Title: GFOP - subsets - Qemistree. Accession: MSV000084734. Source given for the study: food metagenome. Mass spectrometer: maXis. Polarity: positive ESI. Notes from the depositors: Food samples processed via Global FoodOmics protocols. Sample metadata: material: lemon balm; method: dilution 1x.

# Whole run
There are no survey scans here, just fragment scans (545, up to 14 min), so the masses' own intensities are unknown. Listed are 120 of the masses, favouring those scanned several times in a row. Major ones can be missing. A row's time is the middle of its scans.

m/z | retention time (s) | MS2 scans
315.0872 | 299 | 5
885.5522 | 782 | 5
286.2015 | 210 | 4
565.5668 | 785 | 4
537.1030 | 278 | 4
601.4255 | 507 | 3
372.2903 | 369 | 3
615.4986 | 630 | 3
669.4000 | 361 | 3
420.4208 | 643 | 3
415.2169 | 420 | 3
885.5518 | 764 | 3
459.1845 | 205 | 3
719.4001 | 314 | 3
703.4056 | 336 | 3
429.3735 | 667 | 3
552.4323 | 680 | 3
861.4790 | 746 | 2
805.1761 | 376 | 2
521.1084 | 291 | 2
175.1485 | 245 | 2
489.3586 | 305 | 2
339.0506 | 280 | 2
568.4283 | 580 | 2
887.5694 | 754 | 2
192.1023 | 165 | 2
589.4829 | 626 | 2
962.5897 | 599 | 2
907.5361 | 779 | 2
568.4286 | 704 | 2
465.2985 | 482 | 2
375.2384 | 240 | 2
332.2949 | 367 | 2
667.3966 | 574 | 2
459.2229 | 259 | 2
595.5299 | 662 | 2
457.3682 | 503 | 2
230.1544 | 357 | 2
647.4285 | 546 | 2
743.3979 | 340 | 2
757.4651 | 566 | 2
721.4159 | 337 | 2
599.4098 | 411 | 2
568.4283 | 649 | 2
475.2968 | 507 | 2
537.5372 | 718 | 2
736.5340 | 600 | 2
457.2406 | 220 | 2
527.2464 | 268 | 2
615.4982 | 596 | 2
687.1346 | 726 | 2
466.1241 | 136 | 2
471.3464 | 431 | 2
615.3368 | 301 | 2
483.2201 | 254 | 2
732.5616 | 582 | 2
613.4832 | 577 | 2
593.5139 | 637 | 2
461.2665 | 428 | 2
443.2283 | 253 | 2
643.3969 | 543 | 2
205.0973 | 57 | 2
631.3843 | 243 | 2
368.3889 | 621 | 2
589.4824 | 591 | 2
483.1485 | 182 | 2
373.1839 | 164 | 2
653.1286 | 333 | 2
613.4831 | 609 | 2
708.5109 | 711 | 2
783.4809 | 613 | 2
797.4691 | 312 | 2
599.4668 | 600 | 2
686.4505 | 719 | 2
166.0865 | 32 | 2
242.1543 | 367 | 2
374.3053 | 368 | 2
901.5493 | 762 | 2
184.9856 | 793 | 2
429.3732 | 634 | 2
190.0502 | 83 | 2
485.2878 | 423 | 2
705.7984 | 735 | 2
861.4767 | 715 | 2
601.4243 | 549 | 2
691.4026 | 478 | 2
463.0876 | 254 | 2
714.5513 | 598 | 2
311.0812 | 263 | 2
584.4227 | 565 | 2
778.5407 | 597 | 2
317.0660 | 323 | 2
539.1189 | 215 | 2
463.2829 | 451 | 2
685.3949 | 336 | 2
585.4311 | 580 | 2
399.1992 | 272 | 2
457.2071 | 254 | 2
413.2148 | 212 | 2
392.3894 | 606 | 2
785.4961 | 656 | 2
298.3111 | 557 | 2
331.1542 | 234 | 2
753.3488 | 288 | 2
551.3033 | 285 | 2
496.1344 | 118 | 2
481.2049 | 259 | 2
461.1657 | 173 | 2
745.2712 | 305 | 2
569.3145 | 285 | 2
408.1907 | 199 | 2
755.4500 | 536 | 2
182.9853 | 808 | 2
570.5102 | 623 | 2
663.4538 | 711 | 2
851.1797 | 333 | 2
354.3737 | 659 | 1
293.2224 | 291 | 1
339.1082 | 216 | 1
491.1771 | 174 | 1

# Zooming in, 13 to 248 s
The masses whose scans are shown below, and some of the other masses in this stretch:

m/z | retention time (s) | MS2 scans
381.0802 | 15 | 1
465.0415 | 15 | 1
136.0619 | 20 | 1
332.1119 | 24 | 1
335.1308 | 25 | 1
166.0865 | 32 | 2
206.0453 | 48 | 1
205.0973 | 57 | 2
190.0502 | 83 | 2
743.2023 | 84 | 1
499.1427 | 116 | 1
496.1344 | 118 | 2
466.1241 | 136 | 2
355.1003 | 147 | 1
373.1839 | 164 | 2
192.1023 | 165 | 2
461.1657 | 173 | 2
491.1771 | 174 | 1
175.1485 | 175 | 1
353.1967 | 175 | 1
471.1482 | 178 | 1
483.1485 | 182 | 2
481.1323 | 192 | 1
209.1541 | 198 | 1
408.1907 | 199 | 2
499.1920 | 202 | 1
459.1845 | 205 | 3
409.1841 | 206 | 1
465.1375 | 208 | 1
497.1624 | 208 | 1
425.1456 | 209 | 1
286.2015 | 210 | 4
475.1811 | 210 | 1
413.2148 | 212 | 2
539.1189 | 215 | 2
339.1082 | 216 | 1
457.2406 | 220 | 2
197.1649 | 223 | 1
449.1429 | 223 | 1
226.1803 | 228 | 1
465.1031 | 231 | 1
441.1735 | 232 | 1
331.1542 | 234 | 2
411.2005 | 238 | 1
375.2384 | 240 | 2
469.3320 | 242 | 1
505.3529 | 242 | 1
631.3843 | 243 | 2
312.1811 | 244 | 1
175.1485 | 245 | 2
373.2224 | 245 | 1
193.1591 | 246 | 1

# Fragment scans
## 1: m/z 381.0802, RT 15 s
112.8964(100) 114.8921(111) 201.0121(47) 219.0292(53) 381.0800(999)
Tentative composition C15H18NaO10+. This scan alone may not settle the call.

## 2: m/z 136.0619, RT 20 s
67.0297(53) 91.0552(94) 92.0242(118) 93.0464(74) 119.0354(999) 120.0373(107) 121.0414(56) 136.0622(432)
Ion formula C5H6N5+; adduct and structure open.
Peak formulas, by exact mass:
- m/z 67.0297 C3H3N2+ loss of C2H3N3
- m/z 92.0242 C4H2N3+ loss of CH4N2
- m/z 119.0354 C5H3N4+ loss of NH3
- m/z 136.0622 C5H6N5+ precursor

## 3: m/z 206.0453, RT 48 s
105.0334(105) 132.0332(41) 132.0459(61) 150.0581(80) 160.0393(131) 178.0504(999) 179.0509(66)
[M+H]+ of C10H7NO4; best candidate, uncertain: xanthurenic acid, O=C(O)c1cc(O)c2cccc(O)c2n1.
Peak formulas, by exact mass:
- m/z 105.0334 C7H5O+ loss of C3H3NO3
- m/z 160.0393 C9H6NO2+ loss of CH2O2
- m/z 178.0504 C9H8NO3+ loss of CO
Chance of each structure for C10H7NO4 [M+H]+:
- xanthurenic acid, O=C(O)c1cc(O)c2cccc(O)c2n1, p=66%
- 6-hydroxykynurenic acid, O=C(O)c1cc(=O)c2cc(O)ccc2[nH]1, p=4%
- not listed, p=30%

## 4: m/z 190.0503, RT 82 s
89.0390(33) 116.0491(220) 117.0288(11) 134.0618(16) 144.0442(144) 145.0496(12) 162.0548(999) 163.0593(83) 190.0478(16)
Neutral formula C10H7NO3 ([M+H]+); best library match Kynurenic acid, SMILES O=C(O)c1cc(=O)c2ccccc2[nH]1. Could also be 1-oxo-1,2-dihydroisoquinoline-3-carboxylic acid (O=C(O)c1cc2ccccc2c(=O)[nH]1). (Quinolines and derivatives).
Peak formulas, by exact mass:
- m/z 89.0390 C7H5+ loss of C3H3NO3
- m/z 116.0491 C8H6N+ loss of C2H2O3
- m/z 144.0442 C9H6NO+ loss of CH2O2
- m/z 162.0548 C9H8NO2+ loss of CO
- m/z 190.0478 C10H8NO3+ precursor

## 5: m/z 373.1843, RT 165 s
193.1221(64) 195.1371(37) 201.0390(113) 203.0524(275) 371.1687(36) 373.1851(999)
Likely formula C16H30O8 ([M+Na]+, ion C16H30NaO8+). Class: Fatty Acyls.
Peak formulas, by exact mass:
- m/z 193.1221 C12H17O2+
- m/z 195.1371 C12H19O2+
- m/z 201.0390 C8H9O6+
- m/z 203.0524 C6H12NaO6+ loss of C10H18O2
- m/z 373.1851 C16H30NaO8+ precursor

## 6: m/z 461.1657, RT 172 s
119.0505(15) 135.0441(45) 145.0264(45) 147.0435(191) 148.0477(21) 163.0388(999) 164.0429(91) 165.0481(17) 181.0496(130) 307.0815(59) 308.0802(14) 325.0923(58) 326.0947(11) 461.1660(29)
Likely formula C20H28O12 ([M+H]+, ion C20H29O12+). Class: Fatty Acyls.
Peak formulas, by exact mass:
- m/z 135.0441 C8H7O2+
- m/z 147.0435 C9H7O2+
- m/z 163.0388 C9H7O3+
- m/z 181.0496 C9H9O4+
- m/z 325.0923 C15H17O8+ loss of C5H12O4
- m/z 461.1660 C20H29O12+ precursor
Chance of each structure for C20H28O12 [M+H]+:
- CC(O)(CO)C(O)COC1OC(COC(=O)C=Cc2ccc(O)c(O)c2)C(O)C(O)C1O, p=11%
- CC(O)(COC1OC(COC(=O)C=Cc2ccc(O)c(O)c2)C(O)C(O)C1O)C(O)CO (in silico), p=4%
- not listed, p=85%

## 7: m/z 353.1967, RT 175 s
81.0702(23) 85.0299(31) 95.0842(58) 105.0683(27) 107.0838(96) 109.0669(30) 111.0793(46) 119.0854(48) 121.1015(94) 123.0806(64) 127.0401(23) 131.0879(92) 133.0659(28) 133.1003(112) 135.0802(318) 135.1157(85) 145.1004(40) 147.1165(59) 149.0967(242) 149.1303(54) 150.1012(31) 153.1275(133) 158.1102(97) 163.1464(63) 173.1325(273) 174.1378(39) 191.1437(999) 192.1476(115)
Ion formula C19H29O6+; adduct and structure open.
Peak formulas, by exact mass:
- m/z 119.0854 C9H11+
- m/z 121.1015 C9H13+
- m/z 123.0806 C8H11O+
- m/z 133.1003 C10H13+
- m/z 135.0802 C9H11O+
- m/z 147.1165 C11H15+
- m/z 149.0967 C10H13O+
- m/z 153.1275 C10H17O+
- m/z 173.1325 C13H17+ loss of C6H12O6
- m/z 191.1437 C13H19O+ loss of C6H10O5

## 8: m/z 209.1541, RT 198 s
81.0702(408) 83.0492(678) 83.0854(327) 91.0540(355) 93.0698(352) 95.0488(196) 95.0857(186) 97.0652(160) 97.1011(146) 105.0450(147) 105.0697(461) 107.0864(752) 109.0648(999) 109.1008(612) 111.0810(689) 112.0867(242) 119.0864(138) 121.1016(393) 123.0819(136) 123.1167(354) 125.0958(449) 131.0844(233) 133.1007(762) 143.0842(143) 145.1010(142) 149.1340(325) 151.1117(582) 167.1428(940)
Ion formula C13H21O2+; adduct and structure open.
Peak formulas, by exact mass:
- m/z 81.0702 C6H9+ loss of C7H12O2
- m/z 83.0492 C5H7O+ loss of C8H14O
- m/z 83.0854 C6H11+ loss of C7H10O2
- m/z 91.0540 C7H7+ loss of C6H14O2
- m/z 93.0698 C7H9+ loss of C6H12O2
- m/z 95.0488 C6H7O+ loss of C7H14O
- m/z 95.0857 C7H11+ loss of C6H10O2
- m/z 97.0652 C6H9O+ loss of C7H12O
- m/z 97.1011 C7H13+ loss of C6H8O2
- m/z 105.0697 C8H9+ loss of C5H12O2
- m/z 107.0864 C8H11+ loss of C5H10O2
- m/z 109.0648 C7H9O+ loss of C6H12O
- m/z 109.1008 C8H13+ loss of C5H8O2
- m/z 111.0810 C7H11O+ loss of C6H10O
- m/z 119.0864 C9H11+ loss of C4H10O2
- m/z 121.1016 C9H13+ loss of C4H8O2
- m/z 123.1167 C9H15+ loss of C4H6O2
- m/z 125.0958 C8H13O+ loss of C5H8O
- m/z 133.1007 C10H13+ loss of C3H8O2
- m/z 145.1010 C11H13+
- m/z 151.1117 C10H15O+ loss of C3H6O
- m/z 167.1428 C11H19O+ loss of C2H2O

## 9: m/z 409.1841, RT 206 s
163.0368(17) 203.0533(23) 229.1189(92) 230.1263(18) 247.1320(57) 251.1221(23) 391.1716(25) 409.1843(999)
Likely formula C19H30O8 ([M+Na]+, ion C19H30NaO8+).
Peak formulas, by exact mass:
- m/z 163.0368 C7H8NaO3+
- m/z 203.0533 C6H12NaO6+
- m/z 229.1189 C13H18NaO2+ loss of C6H12O6
- m/z 247.1320 C15H19O3+
- m/z 391.1716 C19H28NaO7+ loss of H2O
- m/z 409.1843 C19H30NaO8+ precursor
Chance of each structure for C19H30O8 [M+Na]+:
- CC(=O)C=C(O)C1=C(C)CC(OC2OC(CO)C(O)C(O)C2O)CC1(C)C, p=13%
- CC(=O)CCC1=C(C)C(=O)C(OC2OC(CO)C(O)C(O)C2O)CC1(C)C, p=8%
- Citroside A, CC(=O)C=C=C1C(C)(C)CC(O)CC1(C)OC1OC(CO)C(O)C(O)C1O, p=5%
- not listed, p=74%

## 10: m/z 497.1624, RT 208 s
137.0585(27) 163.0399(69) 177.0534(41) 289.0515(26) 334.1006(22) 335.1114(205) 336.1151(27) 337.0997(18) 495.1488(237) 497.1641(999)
Tentative composition C21H30NaO12+. This scan alone may not settle the call.

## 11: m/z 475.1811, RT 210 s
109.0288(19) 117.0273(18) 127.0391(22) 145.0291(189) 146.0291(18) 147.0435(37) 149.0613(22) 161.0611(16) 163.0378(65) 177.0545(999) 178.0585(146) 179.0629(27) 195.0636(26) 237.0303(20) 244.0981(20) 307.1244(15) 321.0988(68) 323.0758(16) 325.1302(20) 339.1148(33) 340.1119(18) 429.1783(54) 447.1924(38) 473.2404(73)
Tentative composition C21H31O12+. Another ion of the same compound would help confirm this.
Peak formulas, by exact mass:
- m/z 145.0291 C9H5O2+
- m/z 177.0545 C10H9O3+

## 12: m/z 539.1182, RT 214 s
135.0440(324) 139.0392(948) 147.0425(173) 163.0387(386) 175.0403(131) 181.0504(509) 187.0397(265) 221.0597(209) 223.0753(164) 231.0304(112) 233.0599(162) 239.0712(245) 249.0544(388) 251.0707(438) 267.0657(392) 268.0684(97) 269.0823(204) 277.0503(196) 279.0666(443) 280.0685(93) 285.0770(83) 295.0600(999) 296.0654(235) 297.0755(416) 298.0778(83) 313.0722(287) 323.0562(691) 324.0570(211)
Likely formula C27H22O12 ([M+H]+, ion C27H23O12+).
Peak formulas, by exact mass:
- m/z 135.0440 C8H7O2+
- m/z 139.0392 C7H7O3+
- m/z 163.0387 C9H7O3+
- m/z 181.0504 C9H9O4+
- m/z 187.0397 C11H7O3+
- m/z 221.0597 C15H9O2+
- m/z 223.0753 C15H11O2+
- m/z 233.0599 C16H9O2+
- m/z 249.0544 C16H9O3+
- m/z 251.0707 C16H11O3+
- m/z 267.0657 C16H11O4+
- m/z 277.0503 C17H9O4+
- m/z 295.0600 C17H11O5+
- m/z 297.0755 C17H13O5+

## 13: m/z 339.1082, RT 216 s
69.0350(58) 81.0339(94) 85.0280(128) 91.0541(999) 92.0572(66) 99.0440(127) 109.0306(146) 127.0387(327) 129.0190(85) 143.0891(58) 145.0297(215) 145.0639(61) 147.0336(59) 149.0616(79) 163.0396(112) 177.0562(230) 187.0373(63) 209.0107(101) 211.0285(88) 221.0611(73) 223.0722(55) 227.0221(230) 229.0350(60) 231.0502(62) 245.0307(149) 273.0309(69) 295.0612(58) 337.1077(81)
Tentative composition C16H19O8+.
Peak formulas, by exact mass:
- m/z 81.0339 C5H5O+
- m/z 85.0280 C4H5O2+
- m/z 91.0541 C7H7+
- m/z 99.0440 C5H7O2+
- m/z 127.0387 C6H7O3+
- m/z 129.0190 C5H5O4+
- m/z 145.0639 C10H9O+ loss of C6H10O7
- m/z 163.0396 C9H7O3+ loss of C7H12O5
- m/z 229.0350 C9H9O7+ loss of C7H10O
- m/z 231.0502 C9H11O7+ loss of C7H8O

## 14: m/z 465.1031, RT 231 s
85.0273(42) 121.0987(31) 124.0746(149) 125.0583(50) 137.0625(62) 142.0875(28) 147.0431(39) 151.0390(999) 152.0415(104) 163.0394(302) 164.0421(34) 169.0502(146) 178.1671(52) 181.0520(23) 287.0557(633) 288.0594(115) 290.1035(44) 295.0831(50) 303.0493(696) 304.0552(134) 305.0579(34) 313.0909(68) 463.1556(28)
Ion formula C21H21O12+; adduct and structure open. Class: Flavonoids.
Peak formulas, by exact mass:
- m/z 151.0390 C8H7O3+
- m/z 163.0394 C9H7O3+
- m/z 169.0502 C8H9O4+
- m/z 287.0557 C15H11O6+ loss of C6H10O6
- m/z 303.0493 C15H11O7+ loss of C6H10O5
- m/z 313.0909 C14H17O8+ loss of C7H4O4

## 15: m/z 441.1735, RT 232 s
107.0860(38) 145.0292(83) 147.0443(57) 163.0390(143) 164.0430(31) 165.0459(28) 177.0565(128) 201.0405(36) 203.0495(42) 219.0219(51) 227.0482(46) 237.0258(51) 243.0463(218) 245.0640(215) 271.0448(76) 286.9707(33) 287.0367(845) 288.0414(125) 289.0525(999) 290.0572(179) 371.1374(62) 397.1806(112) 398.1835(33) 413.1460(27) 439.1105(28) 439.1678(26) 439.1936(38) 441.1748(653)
Likely formula C19H30O10 ([M+Na]+, ion C19H30NaO10+).
Peak formulas, by exact mass:
- m/z 145.0292 C9H5O2+
- m/z 147.0443 C9H7O2+
- m/z 163.0390 C9H7O3+
- m/z 245.0640 C8H14NaO7+ loss of C11H16O3
- m/z 271.0448 C11H11O8+
- m/z 287.0367 C9H12NaO9+ loss of C10H18O
- m/z 289.0525 C9H14NaO9+ loss of C10H16O

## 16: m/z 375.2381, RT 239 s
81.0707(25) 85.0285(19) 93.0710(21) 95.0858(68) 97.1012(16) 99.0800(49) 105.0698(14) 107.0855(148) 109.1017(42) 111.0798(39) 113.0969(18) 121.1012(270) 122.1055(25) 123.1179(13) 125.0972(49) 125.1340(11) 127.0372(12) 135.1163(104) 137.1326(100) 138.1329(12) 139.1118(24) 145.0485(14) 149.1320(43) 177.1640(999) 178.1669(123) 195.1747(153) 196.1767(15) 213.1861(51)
Tentatively Tsangane L 3-glucoside, CC1=C(CCC(C)O)C(C)(C)CC(OC2OC(CO)C(O)C(O)C2O)C1 or a related isomer (C19H34O7, [M+H]+). Class: Prenol lipids.
Peak formulas, by exact mass:
- m/z 95.0858 C7H11+
- m/z 99.0800 C6H11O+
- m/z 107.0855 C8H11+
- m/z 109.1017 C8H13+
- m/z 121.1012 C9H13+
- m/z 135.1163 C10H15+
- m/z 137.1326 C10H17+
- m/z 149.1320 C11H17+
- m/z 177.1640 C13H21+ loss of C6H14O7
- m/z 195.1747 C13H23O+ loss of C6H12O6
Chance of each structure for C19H34O7 [M+H]+:
- Tsangane L 3-glucoside, CC1=C(CCC(C)O)C(C)(C)CC(OC2OC(CO)C(O)C(O)C2O)C1, p=34%
- CC1=C(CCC(C)OC2OC(CO)C(O)C(O)C2O)C(C)(C)CC(O)C1, p=12%
- not listed, p=54%

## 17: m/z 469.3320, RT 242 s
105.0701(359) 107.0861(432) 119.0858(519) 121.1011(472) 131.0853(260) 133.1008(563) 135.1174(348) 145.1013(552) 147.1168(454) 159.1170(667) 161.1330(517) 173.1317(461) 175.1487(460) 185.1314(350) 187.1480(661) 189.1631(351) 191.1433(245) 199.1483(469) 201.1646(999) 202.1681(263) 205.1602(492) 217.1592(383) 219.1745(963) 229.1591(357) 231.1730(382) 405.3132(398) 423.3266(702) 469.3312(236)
Ion formula C30H45O4+; adduct and structure open. Class: Prenol lipids.
Peak formulas, by exact mass:
- m/z 105.0701 C8H9+
- m/z 107.0861 C8H11+
- m/z 119.0858 C9H11+
- m/z 121.1011 C9H13+
- m/z 131.0853 C10H11+
- m/z 133.1008 C10H13+
- m/z 135.1174 C10H15+
- m/z 145.1013 C11H13+
- m/z 147.1168 C11H15+
- m/z 159.1170 C12H15+
- m/z 161.1330 C12H17+
- m/z 173.1317 C13H17+
- m/z 175.1487 C13H19+
- m/z 187.1480 C14H19+
- m/z 189.1631 C14H21+
- m/z 191.1433 C13H19O+
- m/z 199.1483 C15H19+
- m/z 201.1646 C15H21+
- m/z 217.1592 C15H21O+
- m/z 219.1745 C15H23O+
- m/z 229.1591 C16H21O+
- m/z 423.3266 C29H43O2+ loss of CH2O2
- m/z 469.3312 C30H45O4+ precursor

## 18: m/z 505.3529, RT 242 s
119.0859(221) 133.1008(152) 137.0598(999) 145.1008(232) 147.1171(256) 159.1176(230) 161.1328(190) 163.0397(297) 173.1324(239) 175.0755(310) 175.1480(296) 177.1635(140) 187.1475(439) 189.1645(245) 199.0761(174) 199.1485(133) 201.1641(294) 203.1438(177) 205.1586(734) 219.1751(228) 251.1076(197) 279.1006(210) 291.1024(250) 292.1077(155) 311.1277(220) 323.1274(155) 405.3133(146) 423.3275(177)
[M+H]+ of C30H48O6; probably Myrianthic acid, CC1CCC2(C(=O)O)CCC3(C)C(=CCC4C5(C)CC(O)C(O)C(C)(CO)C5CCC43C)C2C1(C)O or a near isomer.
Peak formulas, by exact mass:
- m/z 119.0859 C9H11+
- m/z 133.1008 C10H13+
- m/z 137.0598 C8H9O2+
- m/z 145.1008 C11H13+
- m/z 147.1171 C11H15+
- m/z 159.1176 C12H15+
- m/z 161.1328 C12H17+
- m/z 163.0397 C9H7O3+
- m/z 173.1324 C13H17+
- m/z 175.0755 C11H11O2+
- m/z 175.1480 C13H19+
- m/z 177.1635 C13H21+
- m/z 187.1475 C14H19+
- m/z 189.1645 C14H21+
- m/z 199.0761 C13H11O2+
- m/z 199.1485 C15H19+
- m/z 201.1641 C15H21+
- m/z 203.1438 C14H19O+
- m/z 205.1586 C14H21O+
- m/z 219.1751 C15H23O+
- m/z 251.1076 C17H15O2+
Chance of each structure for C30H48O6 [M+H]+:
- Myrianthic acid, CC1CCC2(C(=O)O)CCC3(C)C(=CCC4C5(C)CC(O)C(O)C(C)(CO)C5CCC43C)C2C1(C)O, p=25%
- Arjungenin, CC1(C)CCC2(C(=O)O)CCC3(C)C(=CCC4C5(C)CC(O)C(O)C(C)(CO)C5CCC43C)C2C1O, p=13%
- weigelic acid, CC1CCC2(C(=O)O)CCC3(C)C(=CCC4C5(C)C(O)C(O)C(O)C(C)(CO)C5CCC43C)C2C1C, p=8%
- 1,2,3,19-Tetrahydroxyurs-12-en-28-oic acid, CC1CCC2(C(=O)O)CCC3(C)C(=CCC4C5(C)C(O)C(O)C(O)C(C)(C)C5CCC43C)C2C1(C)O, p=7%
- CC1(C)CCC2(C(=O)O)C(O)CC3(C)C(=CCC4C5(C)CC(O)C(O)C(C)(CO)C5CCC43C)C2C1, p=3%
- not listed, p=44%

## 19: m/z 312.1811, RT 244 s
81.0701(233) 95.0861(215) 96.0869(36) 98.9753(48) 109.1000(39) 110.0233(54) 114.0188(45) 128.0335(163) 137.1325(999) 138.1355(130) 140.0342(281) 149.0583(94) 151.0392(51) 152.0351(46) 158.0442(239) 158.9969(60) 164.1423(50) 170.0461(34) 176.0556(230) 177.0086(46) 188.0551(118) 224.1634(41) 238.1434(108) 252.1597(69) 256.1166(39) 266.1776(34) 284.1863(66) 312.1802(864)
Likely formula C16H25NO5 ([M+H]+, ion C16H26NO5+).
Peak formulas, by exact mass:
- m/z 81.0701 C6H9+
- m/z 95.0861 C7H11+
- m/z 110.0233 C5H4NO2+
- m/z 114.0188 C4H4NO3+ loss of C12H22O2
- m/z 128.0335 C5H6NO3+ loss of C11H20O2
- m/z 137.1325 C10H17+ loss of C6H9NO5
- m/z 140.0342 C6H6NO3+ loss of C10H20O2
- m/z 151.0392 C8H7O3+ loss of C8H19NO2
- m/z 152.0351 C7H6NO3+ loss of C9H20O2
- m/z 158.0442 C6H8NO4+ loss of C10H18O
- m/z 176.0556 C6H10NO5+ loss of C10H16
- m/z 188.0551 C7H10NO5+ loss of C9H16
- m/z 238.1434 C13H20NO3+ loss of C3H6O2
- m/z 252.1597 C14H22NO3+ loss of C2H4O2
- m/z 284.1863 C15H26NO4+ loss of CO
- m/z 312.1802 C16H26NO5+ precursor

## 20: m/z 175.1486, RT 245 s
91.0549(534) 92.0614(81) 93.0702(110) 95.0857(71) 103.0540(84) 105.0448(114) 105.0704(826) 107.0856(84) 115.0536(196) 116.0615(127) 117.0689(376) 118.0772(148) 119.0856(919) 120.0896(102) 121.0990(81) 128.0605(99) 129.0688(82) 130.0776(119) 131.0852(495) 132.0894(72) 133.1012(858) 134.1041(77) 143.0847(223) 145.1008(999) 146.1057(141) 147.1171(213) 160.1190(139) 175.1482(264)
Ion formula C13H19+; adduct and structure open.
Peak formulas, by exact mass:
- m/z 91.0549 C7H7+ loss of C6H12
- m/z 93.0702 C7H9+ loss of C6H10
- m/z 95.0857 C7H11+ loss of C6H8
- m/z 103.0540 C8H7+ loss of C5H12
- m/z 105.0704 C8H9+ loss of C5H10
- m/z 107.0856 C8H11+ loss of C5H8
- m/z 117.0689 C9H9+ loss of C4H10
- m/z 118.0772 C9H10+•
- m/z 119.0856 C9H11+ loss of C4H8
- m/z 131.0852 C10H11+ loss of C3H8
- m/z 133.1012 C10H13+ loss of C3H6
- m/z 145.1008 C11H13+ loss of C2H6
- m/z 147.1171 C11H15+ loss of C2H4
- m/z 175.1482 C13H19+ precursor

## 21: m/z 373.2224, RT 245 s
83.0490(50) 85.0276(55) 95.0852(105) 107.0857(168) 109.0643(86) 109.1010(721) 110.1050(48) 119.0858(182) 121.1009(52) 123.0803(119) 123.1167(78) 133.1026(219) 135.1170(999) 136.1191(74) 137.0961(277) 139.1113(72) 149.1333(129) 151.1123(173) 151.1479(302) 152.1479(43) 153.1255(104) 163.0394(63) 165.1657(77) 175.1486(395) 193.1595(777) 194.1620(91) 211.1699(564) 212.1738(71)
Likely formula C19H32O7 ([M+H]+, ion C19H33O7+). Class: Fatty Acyls.
Peak formulas, by exact mass:
- m/z 83.0490 C5H7O+
- m/z 85.0276 C4H5O2+
- m/z 95.0852 C7H11+
- m/z 107.0857 C8H11+
- m/z 109.0643 C7H9O+
- m/z 109.1010 C8H13+
- m/z 119.0858 C9H11+
- m/z 121.1009 C9H13+
- m/z 123.0803 C8H11O+
- m/z 123.1167 C9H15+
- m/z 135.1170 C10H15+
- m/z 137.0961 C9H13O+
- m/z 139.1113 C9H15O+
- m/z 149.1333 C11H17+
- m/z 151.1123 C10H15O+
- m/z 151.1479 C11H19+
- m/z 163.0394 C9H7O3+
- m/z 175.1486 C13H19+ loss of C6H14O7
- m/z 193.1595 C13H21O+ loss of C6H12O6
- m/z 211.1699 C13H23O2+ loss of C6H10O5
Chance of each structure for C19H32O7 [M+H]+:
- CC1=CC(=O)CC(C)(C)C1CCC(C)OC1OC(CO)C(O)C(O)C1O, p=12%
- not listed, p=88%

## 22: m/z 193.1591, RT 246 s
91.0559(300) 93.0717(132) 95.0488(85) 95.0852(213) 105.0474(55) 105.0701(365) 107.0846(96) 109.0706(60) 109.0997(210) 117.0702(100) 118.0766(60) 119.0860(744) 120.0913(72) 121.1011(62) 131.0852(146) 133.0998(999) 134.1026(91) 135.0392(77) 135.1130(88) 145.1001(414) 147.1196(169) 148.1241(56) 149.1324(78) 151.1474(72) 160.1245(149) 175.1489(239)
Ion formula C13H21O+; adduct and structure open. Another ion of the same compound would help confirm this.

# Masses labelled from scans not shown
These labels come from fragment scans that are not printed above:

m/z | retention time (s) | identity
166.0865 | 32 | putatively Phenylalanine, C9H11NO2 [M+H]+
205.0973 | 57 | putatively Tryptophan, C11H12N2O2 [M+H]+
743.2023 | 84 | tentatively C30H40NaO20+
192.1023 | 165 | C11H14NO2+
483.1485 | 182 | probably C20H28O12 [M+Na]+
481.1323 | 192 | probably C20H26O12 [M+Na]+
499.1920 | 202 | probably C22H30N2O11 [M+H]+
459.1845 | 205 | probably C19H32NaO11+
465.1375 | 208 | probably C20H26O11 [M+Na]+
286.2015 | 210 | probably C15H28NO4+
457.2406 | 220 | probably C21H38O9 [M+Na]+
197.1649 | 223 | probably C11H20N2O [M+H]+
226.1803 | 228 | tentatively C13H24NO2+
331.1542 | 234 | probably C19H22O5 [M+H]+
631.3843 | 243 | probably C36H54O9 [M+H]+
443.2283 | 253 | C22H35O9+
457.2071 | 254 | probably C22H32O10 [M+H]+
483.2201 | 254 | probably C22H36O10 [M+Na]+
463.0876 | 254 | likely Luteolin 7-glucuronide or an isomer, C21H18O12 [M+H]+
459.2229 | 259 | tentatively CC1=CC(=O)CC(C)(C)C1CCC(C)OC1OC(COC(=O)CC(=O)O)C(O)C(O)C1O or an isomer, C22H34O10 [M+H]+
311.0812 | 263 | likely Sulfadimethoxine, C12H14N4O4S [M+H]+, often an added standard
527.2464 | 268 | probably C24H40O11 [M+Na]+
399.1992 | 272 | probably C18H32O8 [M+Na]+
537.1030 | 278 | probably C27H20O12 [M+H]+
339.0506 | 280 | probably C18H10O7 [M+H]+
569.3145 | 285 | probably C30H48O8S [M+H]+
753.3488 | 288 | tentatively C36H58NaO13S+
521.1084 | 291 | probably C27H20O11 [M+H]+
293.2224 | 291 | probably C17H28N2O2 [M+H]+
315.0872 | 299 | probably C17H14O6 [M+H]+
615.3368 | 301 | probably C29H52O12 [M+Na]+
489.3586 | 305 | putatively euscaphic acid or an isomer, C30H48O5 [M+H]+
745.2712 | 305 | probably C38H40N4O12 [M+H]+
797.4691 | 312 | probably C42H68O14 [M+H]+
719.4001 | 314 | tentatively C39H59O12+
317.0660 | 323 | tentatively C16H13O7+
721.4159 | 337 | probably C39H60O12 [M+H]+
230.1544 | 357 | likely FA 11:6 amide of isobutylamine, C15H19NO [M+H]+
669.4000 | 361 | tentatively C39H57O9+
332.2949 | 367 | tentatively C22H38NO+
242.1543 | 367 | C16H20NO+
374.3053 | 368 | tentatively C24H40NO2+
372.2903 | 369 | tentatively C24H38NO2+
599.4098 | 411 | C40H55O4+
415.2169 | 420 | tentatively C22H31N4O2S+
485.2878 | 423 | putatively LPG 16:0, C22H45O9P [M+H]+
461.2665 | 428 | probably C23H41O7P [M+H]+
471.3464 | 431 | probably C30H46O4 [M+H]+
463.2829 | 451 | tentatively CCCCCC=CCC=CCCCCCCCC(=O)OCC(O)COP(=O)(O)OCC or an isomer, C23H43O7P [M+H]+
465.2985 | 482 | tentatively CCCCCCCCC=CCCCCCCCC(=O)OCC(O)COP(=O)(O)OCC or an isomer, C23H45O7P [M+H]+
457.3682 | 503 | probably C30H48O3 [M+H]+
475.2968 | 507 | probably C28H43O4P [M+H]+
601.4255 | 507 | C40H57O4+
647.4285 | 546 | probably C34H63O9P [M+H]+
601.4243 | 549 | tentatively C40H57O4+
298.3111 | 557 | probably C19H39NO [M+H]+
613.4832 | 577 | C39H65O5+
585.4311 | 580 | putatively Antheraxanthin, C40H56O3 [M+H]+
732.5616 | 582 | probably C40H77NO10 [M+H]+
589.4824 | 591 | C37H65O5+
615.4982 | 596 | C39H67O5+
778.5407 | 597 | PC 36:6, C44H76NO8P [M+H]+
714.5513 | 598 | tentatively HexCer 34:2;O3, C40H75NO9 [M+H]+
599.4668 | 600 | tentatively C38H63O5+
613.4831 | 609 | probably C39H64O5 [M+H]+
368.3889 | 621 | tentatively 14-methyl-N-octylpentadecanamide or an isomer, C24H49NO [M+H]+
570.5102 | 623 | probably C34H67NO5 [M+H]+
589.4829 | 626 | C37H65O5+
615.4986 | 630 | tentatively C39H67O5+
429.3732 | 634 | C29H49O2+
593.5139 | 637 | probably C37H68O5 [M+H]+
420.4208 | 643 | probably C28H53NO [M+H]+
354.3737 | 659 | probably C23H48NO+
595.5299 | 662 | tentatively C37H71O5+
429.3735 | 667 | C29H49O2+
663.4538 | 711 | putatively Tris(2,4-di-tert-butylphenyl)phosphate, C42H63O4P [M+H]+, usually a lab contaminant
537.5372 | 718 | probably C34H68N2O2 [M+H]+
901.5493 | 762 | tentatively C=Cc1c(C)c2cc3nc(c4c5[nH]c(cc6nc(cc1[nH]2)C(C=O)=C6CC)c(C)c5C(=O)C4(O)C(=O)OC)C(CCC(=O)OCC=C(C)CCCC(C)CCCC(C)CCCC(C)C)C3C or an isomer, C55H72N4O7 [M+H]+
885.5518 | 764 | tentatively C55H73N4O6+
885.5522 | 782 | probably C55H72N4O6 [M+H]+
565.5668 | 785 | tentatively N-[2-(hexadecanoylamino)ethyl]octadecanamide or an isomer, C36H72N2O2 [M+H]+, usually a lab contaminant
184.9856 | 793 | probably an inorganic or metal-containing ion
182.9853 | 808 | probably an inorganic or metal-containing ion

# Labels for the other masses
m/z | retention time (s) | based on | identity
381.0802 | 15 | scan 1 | tentatively C15H18NaO10+
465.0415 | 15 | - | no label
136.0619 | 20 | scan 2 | C5H6N5+
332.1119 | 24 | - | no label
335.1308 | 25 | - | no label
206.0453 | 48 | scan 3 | tentatively xanthurenic acid, C10H7NO4 [M+H]+
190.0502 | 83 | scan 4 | putatively Kynurenic acid or an isomer, C10H7NO3 [M+H]+
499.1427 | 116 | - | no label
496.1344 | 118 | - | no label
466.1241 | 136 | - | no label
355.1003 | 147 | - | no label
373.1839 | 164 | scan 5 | probably C16H30O8 [M+Na]+
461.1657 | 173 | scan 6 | probably C20H28O12 [M+H]+
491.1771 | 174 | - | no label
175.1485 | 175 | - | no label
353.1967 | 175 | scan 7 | C19H29O6+
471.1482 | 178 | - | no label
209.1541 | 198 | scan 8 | C13H21O2+
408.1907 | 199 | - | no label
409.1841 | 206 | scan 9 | probably C19H30O8 [M+Na]+
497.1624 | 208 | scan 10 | tentatively C21H30NaO12+
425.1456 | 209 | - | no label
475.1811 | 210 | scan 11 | tentatively C21H31O12+
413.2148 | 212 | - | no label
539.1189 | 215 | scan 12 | probably C27H22O12 [M+H]+
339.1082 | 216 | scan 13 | tentatively C16H19O8+
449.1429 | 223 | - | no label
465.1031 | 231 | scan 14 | C21H21O12+
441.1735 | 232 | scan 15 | probably C19H30O10 [M+Na]+
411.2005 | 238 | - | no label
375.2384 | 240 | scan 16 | tentatively Tsangane L 3-glucoside or an isomer, C19H34O7 [M+H]+
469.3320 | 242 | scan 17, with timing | probably [M+H-2H2O]+ of the molecule that gives 505.3529 (likely Myrianthic acid or an isomer)
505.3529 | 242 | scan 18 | likely Myrianthic acid or an isomer, C30H48O6 [M+H]+
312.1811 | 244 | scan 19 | probably C16H25NO5 [M+H]+
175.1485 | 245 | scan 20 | C13H19+
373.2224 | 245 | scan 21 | probably C19H32O7 [M+H]+
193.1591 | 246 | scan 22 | probably C13H21O+
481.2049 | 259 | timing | probably [M+Na]+ of the molecule that gives 459.2229 (C22H34O10)
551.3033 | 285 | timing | probably [M+H-H2O]+ of the molecule that gives 569.3145 (C30H48O8S)
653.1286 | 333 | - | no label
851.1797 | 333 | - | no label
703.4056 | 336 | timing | probably [M+H-H2O]+ of the molecule that gives 721.4159 (C39H60O12)
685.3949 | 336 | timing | probably [M+H-2H2O]+ of the molecule that gives 721.4159 (C39H60O12)
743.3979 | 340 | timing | probably [M+Na]+ of the molecule that gives 721.4159 (C39H60O12)
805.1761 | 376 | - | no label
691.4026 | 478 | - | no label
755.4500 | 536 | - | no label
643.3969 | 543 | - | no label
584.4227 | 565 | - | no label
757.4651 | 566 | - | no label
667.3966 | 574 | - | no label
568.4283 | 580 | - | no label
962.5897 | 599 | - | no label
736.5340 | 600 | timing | probably [M+Na]+ of the molecule that gives 714.5513 (tentatively HexCer 34:2;O3)
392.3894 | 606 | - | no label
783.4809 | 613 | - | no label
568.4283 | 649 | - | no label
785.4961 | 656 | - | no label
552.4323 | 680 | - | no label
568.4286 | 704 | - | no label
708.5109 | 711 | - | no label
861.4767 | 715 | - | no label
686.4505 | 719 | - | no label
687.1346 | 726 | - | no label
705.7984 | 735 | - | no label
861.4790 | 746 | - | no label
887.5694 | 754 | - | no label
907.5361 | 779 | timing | probably [M+Na]+ of the molecule that gives 885.5522 (C55H72N4O6)

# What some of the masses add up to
- At 242 s, 2 masses probably come from one molecule, likely Myrianthic acid or an isomer (C30H48O6): 505.3529 [M+H]+ and 469.3320 [M+H-2H2O]+.
- At 259 s, 2 masses probably come from one molecule, tentatively CC1=CC(=O)CC(C)(C)C1CCC(C)OC1OC(COC(=O)CC(=O)O)C(O)C(O)C1O or an isomer (C22H34O10): 459.2229 [M+H]+ and 481.2049 [M+Na]+.
- At 285 s, 2 masses probably come from one molecule, C30H48O8S: 569.3145 [M+H]+ and 551.3033 [M+H-H2O]+.
- At 337 s, 4 masses probably come from one molecule, C39H60O12: 721.4159 [M+H]+, 743.3979 [M+Na]+, 703.4056 [M+H-H2O]+ and 685.3949 [M+H-2H2O]+.
- At 598 s, 2 masses probably come from one molecule, tentatively HexCer 34:2;O3 (C40H75NO9): 714.5513 [M+H]+ and 736.5340 [M+Na]+.
- At 782 s, 2 masses probably come from one molecule, C55H72N4O6: 885.5522 [M+H]+ and 907.5361 [M+Na]+.